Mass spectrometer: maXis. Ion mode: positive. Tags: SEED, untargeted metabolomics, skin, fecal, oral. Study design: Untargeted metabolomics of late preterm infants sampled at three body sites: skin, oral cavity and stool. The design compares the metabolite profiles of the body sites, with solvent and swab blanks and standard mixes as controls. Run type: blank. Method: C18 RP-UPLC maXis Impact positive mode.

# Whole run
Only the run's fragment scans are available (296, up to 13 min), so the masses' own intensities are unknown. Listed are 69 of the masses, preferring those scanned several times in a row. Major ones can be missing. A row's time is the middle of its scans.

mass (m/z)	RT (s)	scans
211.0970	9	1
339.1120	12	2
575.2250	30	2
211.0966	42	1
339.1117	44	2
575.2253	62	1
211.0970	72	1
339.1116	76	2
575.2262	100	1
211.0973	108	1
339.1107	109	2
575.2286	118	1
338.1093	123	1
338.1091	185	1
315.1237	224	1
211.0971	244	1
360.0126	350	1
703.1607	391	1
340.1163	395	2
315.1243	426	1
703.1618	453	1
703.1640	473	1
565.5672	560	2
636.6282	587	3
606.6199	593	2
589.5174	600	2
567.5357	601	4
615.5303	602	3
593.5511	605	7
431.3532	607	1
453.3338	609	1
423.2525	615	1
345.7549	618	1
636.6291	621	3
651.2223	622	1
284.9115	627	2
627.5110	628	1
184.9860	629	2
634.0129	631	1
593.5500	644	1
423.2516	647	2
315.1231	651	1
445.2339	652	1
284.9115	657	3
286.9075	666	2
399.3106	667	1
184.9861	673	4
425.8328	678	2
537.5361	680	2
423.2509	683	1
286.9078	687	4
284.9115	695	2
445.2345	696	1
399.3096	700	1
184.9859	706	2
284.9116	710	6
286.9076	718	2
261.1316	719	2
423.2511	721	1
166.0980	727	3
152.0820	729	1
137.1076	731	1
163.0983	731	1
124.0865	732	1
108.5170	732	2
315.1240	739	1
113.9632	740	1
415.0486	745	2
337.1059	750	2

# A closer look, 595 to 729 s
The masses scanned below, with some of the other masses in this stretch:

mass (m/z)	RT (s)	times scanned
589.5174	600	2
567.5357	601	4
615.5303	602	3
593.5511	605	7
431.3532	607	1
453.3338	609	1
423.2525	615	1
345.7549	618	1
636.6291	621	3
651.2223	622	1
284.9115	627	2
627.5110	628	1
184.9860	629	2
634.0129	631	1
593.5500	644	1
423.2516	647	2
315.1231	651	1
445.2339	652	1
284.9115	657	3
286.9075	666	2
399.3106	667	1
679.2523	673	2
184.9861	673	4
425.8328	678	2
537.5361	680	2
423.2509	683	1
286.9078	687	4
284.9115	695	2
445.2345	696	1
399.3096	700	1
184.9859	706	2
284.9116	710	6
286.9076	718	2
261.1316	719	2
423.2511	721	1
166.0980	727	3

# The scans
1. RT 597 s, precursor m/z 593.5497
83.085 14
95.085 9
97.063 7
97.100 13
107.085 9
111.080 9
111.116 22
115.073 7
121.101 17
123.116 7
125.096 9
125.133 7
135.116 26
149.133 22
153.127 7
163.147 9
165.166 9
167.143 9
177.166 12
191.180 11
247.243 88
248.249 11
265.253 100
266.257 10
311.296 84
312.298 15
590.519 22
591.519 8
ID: The ion is C38H73O4+. Estimated probability 0.99. Likely class: Fatty Acyls.

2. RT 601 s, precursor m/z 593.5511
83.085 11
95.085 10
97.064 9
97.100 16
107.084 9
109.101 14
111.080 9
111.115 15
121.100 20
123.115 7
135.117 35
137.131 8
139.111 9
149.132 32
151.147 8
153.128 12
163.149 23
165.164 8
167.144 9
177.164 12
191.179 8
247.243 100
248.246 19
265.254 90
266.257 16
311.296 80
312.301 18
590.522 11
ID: The ion is C38H73O4+. Estimated probability 0.99.

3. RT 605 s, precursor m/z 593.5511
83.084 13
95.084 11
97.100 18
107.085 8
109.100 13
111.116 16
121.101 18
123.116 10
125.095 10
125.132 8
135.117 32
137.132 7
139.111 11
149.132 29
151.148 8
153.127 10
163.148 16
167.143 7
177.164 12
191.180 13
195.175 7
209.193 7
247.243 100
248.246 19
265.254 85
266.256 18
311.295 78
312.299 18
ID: The ion is C38H73O4+. Estimated probability 0.99.

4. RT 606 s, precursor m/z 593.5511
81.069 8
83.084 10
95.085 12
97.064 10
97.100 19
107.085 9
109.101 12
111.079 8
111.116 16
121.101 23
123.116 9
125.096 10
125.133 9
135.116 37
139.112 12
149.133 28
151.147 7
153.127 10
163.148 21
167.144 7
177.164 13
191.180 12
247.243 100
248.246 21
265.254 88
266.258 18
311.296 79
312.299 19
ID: The ion is C38H73O4+. Estimated probability 0.99.

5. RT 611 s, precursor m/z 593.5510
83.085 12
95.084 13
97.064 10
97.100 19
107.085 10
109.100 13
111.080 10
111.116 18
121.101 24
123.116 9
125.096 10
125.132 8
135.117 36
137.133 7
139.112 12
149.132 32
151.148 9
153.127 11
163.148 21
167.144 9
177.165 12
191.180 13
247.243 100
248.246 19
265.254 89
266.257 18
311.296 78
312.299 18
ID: The ion is C38H73O4+. Estimated probability 0.99.

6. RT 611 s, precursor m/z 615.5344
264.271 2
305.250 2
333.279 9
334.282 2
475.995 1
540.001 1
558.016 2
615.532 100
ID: [M+Na]+ of C38H72O4; a weak lead is ethyl 12-[(Z)-octadec-9-enoyl]oxyoctadecanoate, CCCCCCCCC=CCCCCCCCC(=O)OC(CCCCCC)CCCCCCCCCCC(=O)OCC or something close to it. This ion alone may not settle the call. Estimated probability 0.52.

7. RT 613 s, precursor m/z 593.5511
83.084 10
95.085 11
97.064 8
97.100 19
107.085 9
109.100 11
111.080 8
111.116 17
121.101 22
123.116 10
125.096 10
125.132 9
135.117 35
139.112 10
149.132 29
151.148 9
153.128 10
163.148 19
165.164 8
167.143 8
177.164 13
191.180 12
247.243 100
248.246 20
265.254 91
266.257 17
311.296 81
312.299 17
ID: Elutes with scan 6, and the two masses fit one molecule, C38H72O4, as [M+Na]+ there and [M+H]+ here. So this ion is probably C38H73O4+.

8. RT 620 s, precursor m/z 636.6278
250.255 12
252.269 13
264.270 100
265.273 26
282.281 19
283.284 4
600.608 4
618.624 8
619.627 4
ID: Cer 18:1;O2/23:0, C41H81NO3, [M+H]+; ceramide by its class-specific fragments.

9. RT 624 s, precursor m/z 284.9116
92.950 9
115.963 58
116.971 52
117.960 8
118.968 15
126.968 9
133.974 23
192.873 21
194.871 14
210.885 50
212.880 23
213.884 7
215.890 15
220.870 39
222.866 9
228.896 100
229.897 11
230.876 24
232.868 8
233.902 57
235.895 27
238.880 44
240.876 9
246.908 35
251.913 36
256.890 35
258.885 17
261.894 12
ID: Likely inorganic or metal-containing ion. Estimated probability 0.80.

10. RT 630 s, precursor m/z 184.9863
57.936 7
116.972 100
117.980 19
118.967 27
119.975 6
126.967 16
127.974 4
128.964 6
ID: Likely inorganic or metal-containing ion. Estimated probability 0.80.

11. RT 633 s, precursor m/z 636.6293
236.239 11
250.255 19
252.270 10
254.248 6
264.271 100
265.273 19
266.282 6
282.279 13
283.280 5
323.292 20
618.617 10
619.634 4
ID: Lipid: Cer 18:1;O2/23:0 (C41H81NO3, [M+H]+).

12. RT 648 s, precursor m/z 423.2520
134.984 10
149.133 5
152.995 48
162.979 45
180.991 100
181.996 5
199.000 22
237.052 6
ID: [M+H]+ of C20H39O7P; best candidate, uncertain: dibutyl 2-dibutoxyphosphorylbutanedioate, CCCCOC(=O)CC(C(=O)OCCCC)P(=O)(OCCCC)OCCCC. This scan alone may not settle the call. Estimated probability 0.53.
Candidates for C20H39O7P [M+H]+, with the chance of each:
- dibutyl 2-dibutoxyphosphorylbutanedioate, CCCCOC(=O)CC(C(=O)OCCCC)P(=O)(OCCCC)OCCCC (0.53)
- something else (0.47)

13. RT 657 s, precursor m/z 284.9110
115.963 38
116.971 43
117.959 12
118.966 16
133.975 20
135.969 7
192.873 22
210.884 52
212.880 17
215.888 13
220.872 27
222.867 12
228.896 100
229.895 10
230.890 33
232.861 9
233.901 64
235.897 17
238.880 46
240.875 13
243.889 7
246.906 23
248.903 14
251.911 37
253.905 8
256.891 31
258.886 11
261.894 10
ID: Likely inorganic or metal-containing ion. Estimated probability 0.80.

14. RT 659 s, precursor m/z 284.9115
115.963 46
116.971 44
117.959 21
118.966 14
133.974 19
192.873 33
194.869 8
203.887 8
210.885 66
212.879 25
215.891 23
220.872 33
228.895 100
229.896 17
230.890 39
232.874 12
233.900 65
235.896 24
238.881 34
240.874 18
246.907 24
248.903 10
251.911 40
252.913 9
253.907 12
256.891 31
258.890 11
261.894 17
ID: Likely inorganic or metal-containing ion. Estimated probability 0.80.

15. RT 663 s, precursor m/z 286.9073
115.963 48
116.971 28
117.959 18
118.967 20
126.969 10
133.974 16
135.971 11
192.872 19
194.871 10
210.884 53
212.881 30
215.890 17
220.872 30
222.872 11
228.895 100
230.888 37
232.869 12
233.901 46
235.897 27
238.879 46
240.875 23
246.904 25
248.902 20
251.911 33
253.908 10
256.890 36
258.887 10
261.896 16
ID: Likely inorganic or metal-containing ion. Estimated probability 0.80.

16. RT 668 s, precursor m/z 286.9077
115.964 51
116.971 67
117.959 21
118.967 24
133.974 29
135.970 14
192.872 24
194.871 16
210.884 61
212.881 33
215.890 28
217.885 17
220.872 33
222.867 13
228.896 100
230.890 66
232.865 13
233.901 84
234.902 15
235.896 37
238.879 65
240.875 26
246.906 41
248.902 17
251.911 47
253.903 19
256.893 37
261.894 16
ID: Likely inorganic or metal-containing ion. Estimated probability 0.80.

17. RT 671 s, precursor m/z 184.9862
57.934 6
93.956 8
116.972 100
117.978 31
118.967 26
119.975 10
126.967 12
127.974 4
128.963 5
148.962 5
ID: Likely inorganic or metal-containing ion. Estimated probability 0.80.

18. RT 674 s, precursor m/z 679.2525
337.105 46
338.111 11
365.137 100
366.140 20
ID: Ranked ion formulas (unconfirmed): C40H39O10+, score 0.16.

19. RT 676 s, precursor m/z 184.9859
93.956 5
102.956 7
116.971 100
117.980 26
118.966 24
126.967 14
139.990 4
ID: Likely inorganic or metal-containing ion. Estimated probability 0.80.

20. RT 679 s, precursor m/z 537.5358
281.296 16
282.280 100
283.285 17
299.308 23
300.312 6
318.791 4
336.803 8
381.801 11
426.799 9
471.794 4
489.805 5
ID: [M+H]+ of C34H68N2O2; a weak lead is N-[2-(hexadecanoylamino)ethyl]hexadecanamide, CCCCCCCCCCCCCCCC(=O)NCCNC(=O)CCCCCCCCCCCCCCC or something close to it. This scan alone may not settle the call. Estimated probability 0.53.

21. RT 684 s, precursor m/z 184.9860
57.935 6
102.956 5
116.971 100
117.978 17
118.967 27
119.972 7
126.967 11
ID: Likely inorganic or metal-containing ion. Estimated probability 0.80.

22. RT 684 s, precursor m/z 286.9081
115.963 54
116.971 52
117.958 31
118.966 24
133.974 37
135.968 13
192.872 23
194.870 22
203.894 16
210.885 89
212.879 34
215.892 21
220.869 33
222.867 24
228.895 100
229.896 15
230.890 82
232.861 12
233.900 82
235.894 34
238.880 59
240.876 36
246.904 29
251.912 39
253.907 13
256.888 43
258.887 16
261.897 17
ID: Likely inorganic or metal-containing ion. Estimated probability 0.80.

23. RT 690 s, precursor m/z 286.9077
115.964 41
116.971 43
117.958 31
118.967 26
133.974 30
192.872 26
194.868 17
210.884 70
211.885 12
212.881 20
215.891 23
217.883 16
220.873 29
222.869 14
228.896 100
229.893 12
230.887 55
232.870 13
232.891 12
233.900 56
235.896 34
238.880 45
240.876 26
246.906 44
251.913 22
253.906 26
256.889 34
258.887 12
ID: Likely inorganic or metal-containing ion. Estimated probability 0.80.

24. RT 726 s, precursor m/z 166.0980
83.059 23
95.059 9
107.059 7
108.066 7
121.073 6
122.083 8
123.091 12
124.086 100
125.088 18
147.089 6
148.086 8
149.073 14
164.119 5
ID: Ion C8H12N3O+, likely [M+H]+ of C8H11N3O; structure open. Estimated probability 0.90. Likely class: Organonitrogen compounds.
Candidates for C8H11N3O [M+H]+, with the chance of each:
- N-(4,6-dimethylpyrimidin-2-yl)acetamide, CC(=O)Nc1nc(C)cc(C)n1 (0.05)
- N-(2,5-dimethylpyrimidin-4-yl)acetamide, CC(=O)Nc1nc(C)ncc1C (in silico) (0.05)
- something else (0.90)

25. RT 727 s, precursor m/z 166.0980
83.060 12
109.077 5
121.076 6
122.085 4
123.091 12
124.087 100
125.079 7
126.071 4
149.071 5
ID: Ion C8H12N3O+, likely [M+H]+ of C8H11N3O; structure open. Estimated probability 0.81.
Candidates for C8H11N3O [M+H]+, with the chance of each:
- N-(2,4-diaminophenyl)acetamide, CC(=O)Nc1ccc(N)cc1N (0.06)
- CC(=O)Nc1ccc(C)c(N)n1 (in silico) (0.05)
- CC(=O)Nc1nc(N)ccc1C (in silico) (0.04)
- CC(=O)Nc1cc(C)cc(N)n1 (in silico) (0.04)
- something else (0.81)

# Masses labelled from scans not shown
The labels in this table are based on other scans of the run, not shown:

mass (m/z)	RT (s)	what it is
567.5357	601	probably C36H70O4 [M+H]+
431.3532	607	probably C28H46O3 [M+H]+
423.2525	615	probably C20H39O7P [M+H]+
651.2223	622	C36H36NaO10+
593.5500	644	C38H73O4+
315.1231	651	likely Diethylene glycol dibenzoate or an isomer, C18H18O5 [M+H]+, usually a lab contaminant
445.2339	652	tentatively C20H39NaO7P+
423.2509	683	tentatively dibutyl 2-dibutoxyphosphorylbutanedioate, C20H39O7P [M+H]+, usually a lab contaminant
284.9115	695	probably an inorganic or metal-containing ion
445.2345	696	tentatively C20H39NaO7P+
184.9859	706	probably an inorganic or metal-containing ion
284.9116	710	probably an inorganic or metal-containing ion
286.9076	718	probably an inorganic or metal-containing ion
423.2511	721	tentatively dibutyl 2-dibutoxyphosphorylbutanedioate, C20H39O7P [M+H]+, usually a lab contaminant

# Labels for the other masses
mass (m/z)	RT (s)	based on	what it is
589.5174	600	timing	probably [M+Na]+ of the molecule that gives 567.5357 (C36H70O4)
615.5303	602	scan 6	tentatively ethyl 12-[(Z)-octadec-9-enoyl]oxyoctadecanoate or an isomer, C38H72O4 [M+Na]+
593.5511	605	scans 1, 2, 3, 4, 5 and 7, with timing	probably [M+H]+ of the molecule that gives 615.5303 (C38H72O4)
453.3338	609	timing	probably [M+Na]+ of the molecule that gives 431.3532 (C28H46O3)
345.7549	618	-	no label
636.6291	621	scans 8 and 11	Cer 18:1;O2/23:0, C41H81NO3 [M+H]+
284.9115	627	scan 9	probably an inorganic or metal-containing ion
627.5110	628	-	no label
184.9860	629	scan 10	probably an inorganic or metal-containing ion
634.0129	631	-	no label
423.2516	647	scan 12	tentatively dibutyl 2-dibutoxyphosphorylbutanedioate, C20H39O7P [M+H]+, usually a lab contaminant
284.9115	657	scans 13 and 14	probably an inorganic or metal-containing ion
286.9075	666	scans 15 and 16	probably an inorganic or metal-containing ion
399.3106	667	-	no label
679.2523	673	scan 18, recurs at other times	no label (perhaps background, or a peak's tail)
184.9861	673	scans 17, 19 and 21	probably an inorganic or metal-containing ion
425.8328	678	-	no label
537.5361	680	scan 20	tentatively N-[2-(hexadecanoylamino)ethyl]hexadecanamide or an isomer, C34H68N2O2 [M+H]+, usually a lab contaminant
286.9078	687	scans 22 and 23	probably an inorganic or metal-containing ion
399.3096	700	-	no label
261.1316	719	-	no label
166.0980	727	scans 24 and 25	probably C8H11N3O [M+H]+

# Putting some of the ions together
- At 601 s, 2 masses probably come from one molecule, C36H70O4: 567.5357 [M+H]+ and 589.5174 [M+Na]+.
- At 602 s, 2 masses probably come from one molecule, tentatively ethyl 12-[(Z)-octadec-9-enoyl]oxyoctadecanoate or an isomer (C38H72O4): 615.5303 [M+Na]+ and 593.5511 [M+H]+.
- At 607 s, 2 masses probably come from one molecule, C28H46O3: 431.3532 [M+H]+ and 453.3338 [M+Na]+.